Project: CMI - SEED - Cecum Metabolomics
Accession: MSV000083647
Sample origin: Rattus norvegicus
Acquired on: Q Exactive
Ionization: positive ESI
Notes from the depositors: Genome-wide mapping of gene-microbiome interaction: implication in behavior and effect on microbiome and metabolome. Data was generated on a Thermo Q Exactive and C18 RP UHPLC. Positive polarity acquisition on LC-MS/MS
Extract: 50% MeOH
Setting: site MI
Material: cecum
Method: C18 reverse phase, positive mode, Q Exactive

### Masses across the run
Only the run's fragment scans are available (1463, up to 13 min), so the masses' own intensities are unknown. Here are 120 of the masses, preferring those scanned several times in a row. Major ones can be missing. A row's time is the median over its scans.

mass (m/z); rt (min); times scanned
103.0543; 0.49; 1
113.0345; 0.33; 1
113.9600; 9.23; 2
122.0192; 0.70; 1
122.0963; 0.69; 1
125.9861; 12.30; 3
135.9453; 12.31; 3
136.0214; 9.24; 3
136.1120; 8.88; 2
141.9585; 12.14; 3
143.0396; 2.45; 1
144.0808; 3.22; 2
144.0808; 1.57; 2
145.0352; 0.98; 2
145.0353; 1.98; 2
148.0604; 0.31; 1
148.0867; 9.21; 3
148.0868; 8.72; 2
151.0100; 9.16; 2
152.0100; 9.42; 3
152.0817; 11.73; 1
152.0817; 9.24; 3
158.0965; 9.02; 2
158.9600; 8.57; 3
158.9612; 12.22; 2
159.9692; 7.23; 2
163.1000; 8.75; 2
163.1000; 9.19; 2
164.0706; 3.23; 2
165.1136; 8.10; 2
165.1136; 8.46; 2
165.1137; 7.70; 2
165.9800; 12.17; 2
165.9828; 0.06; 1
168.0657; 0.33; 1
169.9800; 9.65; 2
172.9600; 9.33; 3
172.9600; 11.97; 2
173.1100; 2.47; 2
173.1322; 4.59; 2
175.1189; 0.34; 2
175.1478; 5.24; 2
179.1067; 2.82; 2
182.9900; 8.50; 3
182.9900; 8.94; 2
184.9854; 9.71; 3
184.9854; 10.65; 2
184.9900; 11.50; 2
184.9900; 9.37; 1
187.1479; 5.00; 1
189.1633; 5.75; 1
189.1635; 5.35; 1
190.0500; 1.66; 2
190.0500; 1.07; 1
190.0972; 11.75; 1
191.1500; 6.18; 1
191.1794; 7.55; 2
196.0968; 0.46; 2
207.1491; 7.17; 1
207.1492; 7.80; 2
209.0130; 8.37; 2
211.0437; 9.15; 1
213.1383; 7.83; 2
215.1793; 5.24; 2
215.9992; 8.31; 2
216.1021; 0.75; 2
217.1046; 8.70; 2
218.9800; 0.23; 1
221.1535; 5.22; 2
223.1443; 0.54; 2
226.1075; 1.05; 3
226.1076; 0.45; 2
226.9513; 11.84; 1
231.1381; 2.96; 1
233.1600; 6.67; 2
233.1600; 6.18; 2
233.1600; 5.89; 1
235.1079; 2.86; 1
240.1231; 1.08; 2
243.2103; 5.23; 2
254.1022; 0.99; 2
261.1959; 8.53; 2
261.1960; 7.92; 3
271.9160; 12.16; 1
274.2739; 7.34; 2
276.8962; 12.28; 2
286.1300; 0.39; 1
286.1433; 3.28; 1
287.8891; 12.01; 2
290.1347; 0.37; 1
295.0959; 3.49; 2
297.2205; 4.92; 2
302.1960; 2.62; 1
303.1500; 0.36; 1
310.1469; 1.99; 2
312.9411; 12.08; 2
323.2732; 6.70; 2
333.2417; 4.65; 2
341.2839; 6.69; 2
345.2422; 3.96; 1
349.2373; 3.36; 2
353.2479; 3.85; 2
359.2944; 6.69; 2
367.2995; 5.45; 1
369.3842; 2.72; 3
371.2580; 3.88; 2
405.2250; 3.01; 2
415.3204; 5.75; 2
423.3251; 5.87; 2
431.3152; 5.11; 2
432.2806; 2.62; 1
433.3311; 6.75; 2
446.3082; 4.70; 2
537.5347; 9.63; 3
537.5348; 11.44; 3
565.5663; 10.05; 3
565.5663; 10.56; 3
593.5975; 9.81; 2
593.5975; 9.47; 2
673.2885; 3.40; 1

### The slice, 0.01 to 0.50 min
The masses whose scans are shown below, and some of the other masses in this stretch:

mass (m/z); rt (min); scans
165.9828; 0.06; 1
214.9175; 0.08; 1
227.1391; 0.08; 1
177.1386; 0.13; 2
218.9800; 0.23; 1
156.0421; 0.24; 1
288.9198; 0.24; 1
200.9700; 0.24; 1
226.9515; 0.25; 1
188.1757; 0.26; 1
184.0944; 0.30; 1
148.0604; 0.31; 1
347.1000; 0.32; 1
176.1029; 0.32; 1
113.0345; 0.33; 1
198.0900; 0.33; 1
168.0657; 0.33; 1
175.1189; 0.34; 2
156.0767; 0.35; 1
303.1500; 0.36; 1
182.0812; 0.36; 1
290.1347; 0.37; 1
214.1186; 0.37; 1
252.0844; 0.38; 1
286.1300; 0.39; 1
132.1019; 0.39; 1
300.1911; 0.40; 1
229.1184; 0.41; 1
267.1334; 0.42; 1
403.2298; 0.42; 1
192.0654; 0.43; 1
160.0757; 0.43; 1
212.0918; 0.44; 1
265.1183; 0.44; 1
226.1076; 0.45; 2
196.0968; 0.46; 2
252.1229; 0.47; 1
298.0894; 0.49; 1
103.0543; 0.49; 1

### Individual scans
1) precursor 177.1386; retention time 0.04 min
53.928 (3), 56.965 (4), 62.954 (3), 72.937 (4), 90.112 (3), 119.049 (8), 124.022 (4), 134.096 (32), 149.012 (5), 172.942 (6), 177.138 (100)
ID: Ion formula C11H17N2+; adduct and structure open. This scan alone may not settle the call.

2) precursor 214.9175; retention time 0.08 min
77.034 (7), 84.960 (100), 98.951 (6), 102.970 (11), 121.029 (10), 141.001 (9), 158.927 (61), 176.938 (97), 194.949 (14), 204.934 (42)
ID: Reads as inorganic or metal-containing ion.

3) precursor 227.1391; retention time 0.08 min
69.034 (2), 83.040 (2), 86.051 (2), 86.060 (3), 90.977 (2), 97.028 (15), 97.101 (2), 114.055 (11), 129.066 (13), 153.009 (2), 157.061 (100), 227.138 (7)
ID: Likely formula C11H18N2O3 ([M+H]+, ion C11H19N2O3+). Likely class: Azolidines.
Peak assignments:
  97.028 C5H5O2+ (C6H14N2O lost)
  114.055 C5H8NO2+ (C6H11NO lost)
  129.066 C5H9N2O2+ (C6H10O lost)
  157.061 C6H9N2O3+ (C5H10 lost)
  227.138 C11H19N2O3+ (precursor)

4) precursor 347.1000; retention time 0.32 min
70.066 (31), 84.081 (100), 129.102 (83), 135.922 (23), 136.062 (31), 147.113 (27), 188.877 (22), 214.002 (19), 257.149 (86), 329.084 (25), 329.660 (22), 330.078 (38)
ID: Fragments with one fitting formula: 147.113 C6H15N2O2+, 136.062 C5H6N5+, 84.081 C5H10N+, 70.066 C4H8N+. Commonly read as 136.062 (protonated adenine), 84.081 (lysine or pipecolate immonium), 70.066 (proline immonium), though other structures fit.

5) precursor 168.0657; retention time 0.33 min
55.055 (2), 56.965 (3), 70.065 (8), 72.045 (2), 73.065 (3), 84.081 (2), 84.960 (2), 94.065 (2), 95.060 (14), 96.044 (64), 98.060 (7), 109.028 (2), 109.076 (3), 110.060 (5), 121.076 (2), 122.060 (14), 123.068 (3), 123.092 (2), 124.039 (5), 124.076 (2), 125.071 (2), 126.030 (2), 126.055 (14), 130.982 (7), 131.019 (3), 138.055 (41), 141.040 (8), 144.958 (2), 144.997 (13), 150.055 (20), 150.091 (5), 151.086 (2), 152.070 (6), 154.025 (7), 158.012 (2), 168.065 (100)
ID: Ion formula C8H10NO3+; adduct and structure open.
Peak assignments:
  70.065 C4H8N+ (C4H2O3 lost)
  96.044 C5H6NO+ (C3H4O2 lost)
  98.060 C5H8NO+ (C3H2O2 lost)
  110.060 C6H8NO+ (C2H2O2 lost)
  122.060 C7H8NO+ (CH2O2 lost)
  124.039 C6H6NO2+ (C2H4O lost)
  126.055 C6H8NO2+ (C2H2O lost)
  138.055 C7H8NO2+ (CH2O lost)
  150.055 C8H8NO2+ (H2O lost)
  168.065 C8H10NO3+ (precursor)

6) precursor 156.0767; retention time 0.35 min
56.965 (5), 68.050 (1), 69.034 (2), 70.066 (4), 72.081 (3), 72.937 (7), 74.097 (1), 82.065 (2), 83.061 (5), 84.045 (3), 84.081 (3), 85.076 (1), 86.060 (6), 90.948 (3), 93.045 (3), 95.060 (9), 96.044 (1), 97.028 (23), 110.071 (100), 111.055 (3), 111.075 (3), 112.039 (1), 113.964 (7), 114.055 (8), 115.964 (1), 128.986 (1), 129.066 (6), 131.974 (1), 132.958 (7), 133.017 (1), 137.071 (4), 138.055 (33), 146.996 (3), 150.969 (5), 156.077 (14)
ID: histidine, NC(Cc1c[nH]cn1)C(=O)O; C6H9N3O2, [M+H]+. No standard was run. Likely class: Carboxylic acids and derivatives.
Peak assignments:
  70.066 C4H8N+ (C2H2N2O2 lost)
  83.061 C4H7N2+ (*Cc1c[nH]cn1)
  86.060 C4H8NO+ (C2H2N2O lost)
  95.060 C5H7N2+ (CH3NO2 lost)
  97.028 C5H5O2+ (CH5N3 lost)
  110.071 C5H8N3+ histidine immonium
  114.055 C5H8NO2+ (CH2N2 lost)
  129.066 C5H9N2O2+ (HCN lost)
  156.077 C6H10N3O2+ (precursor)
Possible structures for C6H9N3O2 [M+H]+ (probability):
  histidine, NC(Cc1c[nH]cn1)C(=O)O, p=0.93
  none of these, p=0.07

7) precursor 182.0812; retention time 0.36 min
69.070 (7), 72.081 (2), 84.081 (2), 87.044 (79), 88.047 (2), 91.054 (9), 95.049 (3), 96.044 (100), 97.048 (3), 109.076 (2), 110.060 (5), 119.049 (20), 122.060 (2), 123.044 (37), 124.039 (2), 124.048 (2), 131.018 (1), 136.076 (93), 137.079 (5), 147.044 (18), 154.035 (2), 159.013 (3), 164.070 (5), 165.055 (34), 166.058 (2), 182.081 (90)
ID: Ion formula C9H12NO3+; adduct and structure open.
Peak assignments:
  69.070 C5H9+ (C4H3NO3 lost)
  87.044 C4H7O2+ (C5H5NO lost)
  91.054 C7H7+ (C2H5NO3 lost)
  96.044 C5H6NO+ (C4H6O2 lost)
  110.060 C6H8NO+ (C3H4O2 lost)
  119.049 C8H7O+ (CH5NO2 lost)
  123.044 C7H7O2+ (C2H5NO lost)
  136.076 C8H10NO+ (CH2O2 lost)
  147.044 C9H7O2+ (H2O + NH3 lost)
  164.070 C9H10NO2+ (H2O lost)
  165.055 C9H9O3+ (NH3 lost)
  182.081 C9H12NO3+ (precursor)

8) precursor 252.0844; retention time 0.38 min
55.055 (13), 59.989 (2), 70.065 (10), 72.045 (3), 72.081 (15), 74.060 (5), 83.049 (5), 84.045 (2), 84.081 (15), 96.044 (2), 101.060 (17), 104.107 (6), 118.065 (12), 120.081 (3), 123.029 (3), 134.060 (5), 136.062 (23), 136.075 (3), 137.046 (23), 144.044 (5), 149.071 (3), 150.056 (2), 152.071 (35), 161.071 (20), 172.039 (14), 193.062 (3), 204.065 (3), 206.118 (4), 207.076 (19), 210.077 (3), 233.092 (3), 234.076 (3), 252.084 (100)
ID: Ion formula C10H15NNaO5+; adduct and structure open. This ion alone may not settle the call.
Peak assignments:
  55.055 C4H7+ (C6H8NNaO5 lost)
  70.065 C4H8N+ (C6H7NaO5 lost)
  72.045 C3H6NO+ (C7H9NaO4 lost)
  72.081 C4H10N+ (C6H5NaO5 lost)
  74.060 C3H8NO+ (C7H7NaO4 lost)
  83.049 C5H7O+ (C5H8NNaO4 lost)
  84.045 C4H6NO+ (C6H9NaO4 lost)
  84.081 C5H10N+ (C5H5NaO5 lost)
  96.044 C5H6NO+ (C5H9NaO4 lost)
  101.060 C5H9O2+ (C5H6NNaO3 lost)
  118.065 C8H8N+
  120.081 C8H10N+ (C2H5NaO5 lost)
  123.029 C3H7O5+ (C7H8NNa lost)
  134.060 C8H8NO+
  136.075 C8H10NO+ (C2H5NaO4 lost)
  144.044 C9H6NO+
  152.071 C8H10NO2+ (C2H5NaO3 lost)
  252.084 C10H15NNaO5+ (precursor)

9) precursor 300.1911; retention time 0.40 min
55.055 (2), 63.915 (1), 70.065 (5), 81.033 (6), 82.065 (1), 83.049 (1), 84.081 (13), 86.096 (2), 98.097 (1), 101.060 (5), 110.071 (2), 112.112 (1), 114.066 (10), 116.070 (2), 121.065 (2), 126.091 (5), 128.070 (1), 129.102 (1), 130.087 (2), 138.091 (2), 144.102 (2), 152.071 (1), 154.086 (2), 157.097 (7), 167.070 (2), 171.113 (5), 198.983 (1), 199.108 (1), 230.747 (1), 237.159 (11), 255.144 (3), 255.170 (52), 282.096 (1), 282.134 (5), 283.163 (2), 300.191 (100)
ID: Best ion formula, uncertain: C14H26N3O4+. This ion alone may not settle the call.
Peak assignments:
  55.055 C4H7+
  70.065 C4H8N+
  81.033 C5H5O+
  84.081 C5H10N+
  86.096 C5H12N+
  101.060 C5H9O2+ (C9H17N3O2 lost)
  110.071 C5H8N3+ (C9H18O4 lost)
  114.066 C4H8N3O+ (C10H18O3 lost)
  126.091 C7H12NO+ (C7H14N2O3 lost)
  144.102 C7H14NO2+ (C7H12N2O2 lost)
  154.086 C8H12NO2+ (C6H14N2O2 lost)
  157.097 C7H13N2O2+ (C7H13NO2 lost)
  167.070 C9H11O3+ (C5H15N3O lost)
  171.113 C8H15N2O2+ (C6H11NO2 lost)
  237.159 C13H21N2O2+ (CH5NO2 lost)
  255.170 C13H23N2O3+ (CH3NO lost)
  300.191 C14H26N3O4+ (precursor)

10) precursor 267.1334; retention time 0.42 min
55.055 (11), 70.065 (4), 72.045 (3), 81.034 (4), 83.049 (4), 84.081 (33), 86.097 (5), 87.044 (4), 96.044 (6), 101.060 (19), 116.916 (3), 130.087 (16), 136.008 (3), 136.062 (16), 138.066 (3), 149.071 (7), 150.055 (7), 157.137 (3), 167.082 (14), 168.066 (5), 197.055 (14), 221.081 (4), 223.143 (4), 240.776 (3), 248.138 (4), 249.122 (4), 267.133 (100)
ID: Best ion formula, uncertain: C13H19N2O4+. This ion alone may not settle the call.
Peak assignments:
  55.055 C4H7+
  70.065 C4H8N+ (C9H11NO4 lost)
  72.045 C3H6NO+ (C10H13NO3 lost)
  81.034 C5H5O+ (C8H14N2O3 lost)
  83.049 C5H7O+ (C8H12N2O3 lost)
  84.081 C5H10N+ (C8H9NO4 lost)
  86.097 C5H12N+ (C8H7NO4 lost)
  87.044 C4H7O2+ (C9H12N2O2 lost)
  96.044 C5H6NO+ (C8H13NO3 lost)
  101.060 C5H9O2+ (C8H10N2O2 lost)
  130.087 C6H12NO2+ (C7H7NO2 lost)
  149.071 C8H9N2O+ (C5H10O3 lost)
  150.055 C8H8NO2+ (C5H11NO2 lost)
  167.082 C8H11N2O2+ (C5H8O2 lost)
  168.066 C8H10NO3+ (C5H9NO lost)
  197.055 C8H9N2O4+ (C5H10 lost)
  221.081 C12H13O4+ (CH6N2 lost)
  249.122 C13H17N2O3+ (H2O lost)
  267.133 C13H19N2O4+ (precursor)

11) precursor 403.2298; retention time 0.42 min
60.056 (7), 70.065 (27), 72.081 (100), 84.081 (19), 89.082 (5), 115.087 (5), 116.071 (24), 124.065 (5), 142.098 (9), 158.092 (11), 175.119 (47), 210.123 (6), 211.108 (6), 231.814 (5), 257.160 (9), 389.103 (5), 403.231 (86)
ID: Likely formula C16H30N6O6 ([M+H]+, ion C16H31N6O6+). Likely class: Polypeptides.
Peak assignments:
  70.065 C4H8N+
  72.081 C4H10N+
  84.081 C5H10N+
  115.087 C5H11N2O+
  116.071 C5H10NO2+
  142.098 C6H12N3O+
  158.092 C6H12N3O2+
  175.119 C6H15N4O2+
  210.123 C10H16N3O2+ (C6H15N3O4 lost)
  211.108 C10H15N2O3+ (C6H16N4O3 lost)
  257.160 C11H21N4O3+ (C5H10N2O3 lost)
  403.231 C16H31N6O6+ (precursor)

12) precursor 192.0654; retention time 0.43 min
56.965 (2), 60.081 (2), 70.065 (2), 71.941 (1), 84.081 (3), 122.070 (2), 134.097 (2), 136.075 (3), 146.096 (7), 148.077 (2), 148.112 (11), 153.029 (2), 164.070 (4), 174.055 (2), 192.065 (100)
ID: Ion formula C10H10NO3+; adduct and structure open. This scan alone may not settle the call.

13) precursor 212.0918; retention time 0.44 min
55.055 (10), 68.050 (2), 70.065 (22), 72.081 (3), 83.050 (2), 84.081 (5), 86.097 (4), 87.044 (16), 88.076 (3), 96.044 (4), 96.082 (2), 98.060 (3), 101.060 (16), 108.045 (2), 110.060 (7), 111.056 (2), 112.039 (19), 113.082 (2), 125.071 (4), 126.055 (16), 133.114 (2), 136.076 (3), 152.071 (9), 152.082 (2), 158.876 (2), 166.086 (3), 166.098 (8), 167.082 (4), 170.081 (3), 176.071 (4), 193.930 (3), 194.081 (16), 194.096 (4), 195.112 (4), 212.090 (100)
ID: Ion formula C10H14NO4+; adduct and structure open.
Peak assignments:
  55.055 C4H7+ (C6H7NO4 lost)
  68.050 C4H6N+ (C6H8O4 lost)
  70.065 C4H8N+ (C6H6O4 lost)
  72.081 C4H10N+ (C6H4O4 lost)
  83.050 C5H7O+ (C5H7NO3 lost)
  84.081 C5H10N+ (C5H4O4 lost)
  87.044 C4H7O2+ (C6H7NO2 lost)
  88.076 C4H10NO+ (C6H4O3 lost)
  96.044 C5H6NO+ (C5H8O3 lost)
  96.082 C6H10N+ (C4H4O4 lost)
  98.060 C5H8NO+ (C5H6O3 lost)
  101.060 C5H9O2+ (C5H5NO2 lost)
  108.045 C6H6NO+ (C4H8O3 lost)
  110.060 C6H8NO+ (C4H6O3 lost)
  112.039 C5H6NO2+ (C5H8O2 lost)
  126.055 C6H8NO2+ (C4H6O2 lost)
  136.076 C8H10NO+ (C2H4O3 lost)
  152.071 C8H10NO2+ (C2H4O2 lost)
  152.082 C9H12O2+•
  166.086 C9H12NO2+ (CH2O2 lost)
  170.081 C8H12NO3+ (C2H2O lost)
  176.071 C10H10NO2+ (2 H2O lost)
  194.081 C10H12NO3+ (H2O lost)
  212.090 C10H14NO4+ (precursor)

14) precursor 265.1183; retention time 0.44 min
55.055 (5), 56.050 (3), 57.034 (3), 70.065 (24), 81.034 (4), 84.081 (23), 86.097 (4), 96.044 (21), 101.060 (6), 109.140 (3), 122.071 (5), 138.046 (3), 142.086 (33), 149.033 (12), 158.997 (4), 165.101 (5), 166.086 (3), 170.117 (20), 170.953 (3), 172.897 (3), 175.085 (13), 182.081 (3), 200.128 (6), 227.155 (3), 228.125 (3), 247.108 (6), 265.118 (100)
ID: Ion formula C13H17N2O4+; adduct and structure open.
Peak assignments:
  55.055 C4H7+
  56.050 C3H6N+
  57.034 C3H5O+
  70.065 C4H8N+ (C9H9NO4 lost)
  81.034 C5H5O+ (C8H12N2O3 lost)
  84.081 C5H10N+ (C8H7NO4 lost)
  86.097 C5H12N+ (C8H5NO4 lost)
  96.044 C5H6NO+ (C8H11NO3 lost)
  101.060 C5H9O2+ (C8H8N2O2 lost)
  142.086 C7H12NO2+ (C6H5NO2 lost)
  166.086 C9H12NO2+ (C4H5NO2 lost)
  182.081 C9H12NO3+ (C4H5NO lost)
  247.108 C13H15N2O3+ (H2O lost)
  265.118 C13H17N2O4+ (precursor)

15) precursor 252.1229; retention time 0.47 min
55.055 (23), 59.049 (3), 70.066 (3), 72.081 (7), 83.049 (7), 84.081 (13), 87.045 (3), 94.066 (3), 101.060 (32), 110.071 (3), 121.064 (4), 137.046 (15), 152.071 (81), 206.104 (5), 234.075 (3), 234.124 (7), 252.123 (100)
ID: Ion formula C13H18NO4+; adduct and structure open.
Peak assignments:
  55.055 C4H7+ (C9H11NO4 lost)
  72.081 C4H10N+ (C9H8O4 lost)
  83.049 C5H7O+ (C8H11NO3 lost)
  84.081 C5H10N+ (C8H8O4 lost)
  87.045 C4H7O2+ (C9H11NO2 lost)
  101.060 C5H9O2+ (C8H9NO2 lost)
  121.064 C8H9O+ (C5H9NO3 lost)
  152.071 C8H10NO2+ (C5H8O2 lost)
  252.123 C13H18NO4+ (precursor)

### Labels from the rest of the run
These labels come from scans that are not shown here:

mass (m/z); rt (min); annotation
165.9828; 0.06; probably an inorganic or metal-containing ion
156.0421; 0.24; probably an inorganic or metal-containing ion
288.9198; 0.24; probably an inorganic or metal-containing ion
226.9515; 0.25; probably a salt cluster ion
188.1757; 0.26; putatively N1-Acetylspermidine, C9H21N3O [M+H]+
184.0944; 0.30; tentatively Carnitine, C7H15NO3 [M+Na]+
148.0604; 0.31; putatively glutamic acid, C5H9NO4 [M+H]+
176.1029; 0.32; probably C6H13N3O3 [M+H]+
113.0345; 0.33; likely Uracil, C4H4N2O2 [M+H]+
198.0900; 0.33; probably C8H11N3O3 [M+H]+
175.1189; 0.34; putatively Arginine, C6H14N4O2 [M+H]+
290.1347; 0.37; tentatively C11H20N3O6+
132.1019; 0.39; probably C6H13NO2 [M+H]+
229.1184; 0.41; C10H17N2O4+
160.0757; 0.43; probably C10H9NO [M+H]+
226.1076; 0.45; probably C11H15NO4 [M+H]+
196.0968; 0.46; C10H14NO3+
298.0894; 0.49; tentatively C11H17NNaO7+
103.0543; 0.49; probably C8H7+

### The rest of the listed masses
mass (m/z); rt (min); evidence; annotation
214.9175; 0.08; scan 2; probably an inorganic or metal-containing ion
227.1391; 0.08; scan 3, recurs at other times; probably C11H18N2O3 [M+H]+ (perhaps background, or a peak's tail)
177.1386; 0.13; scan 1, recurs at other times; probably C11H17N2+ (perhaps background, or a peak's tail)
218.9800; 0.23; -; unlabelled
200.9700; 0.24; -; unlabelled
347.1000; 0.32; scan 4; unlabelled
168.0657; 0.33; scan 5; C8H10NO3+
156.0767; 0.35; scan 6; histidine, C6H9N3O2 [M+H]+
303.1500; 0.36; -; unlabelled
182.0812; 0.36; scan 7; C9H12NO3+
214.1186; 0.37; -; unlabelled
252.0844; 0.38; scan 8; probably C10H15NNaO5+
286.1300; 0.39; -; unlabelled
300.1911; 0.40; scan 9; tentatively C14H26N3O4+
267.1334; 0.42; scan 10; tentatively C13H19N2O4+
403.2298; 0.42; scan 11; probably C16H30N6O6 [M+H]+
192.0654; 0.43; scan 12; probably C10H10NO3+
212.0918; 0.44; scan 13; C10H14NO4+
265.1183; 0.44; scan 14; C13H17N2O4+
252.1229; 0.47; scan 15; C13H18NO4+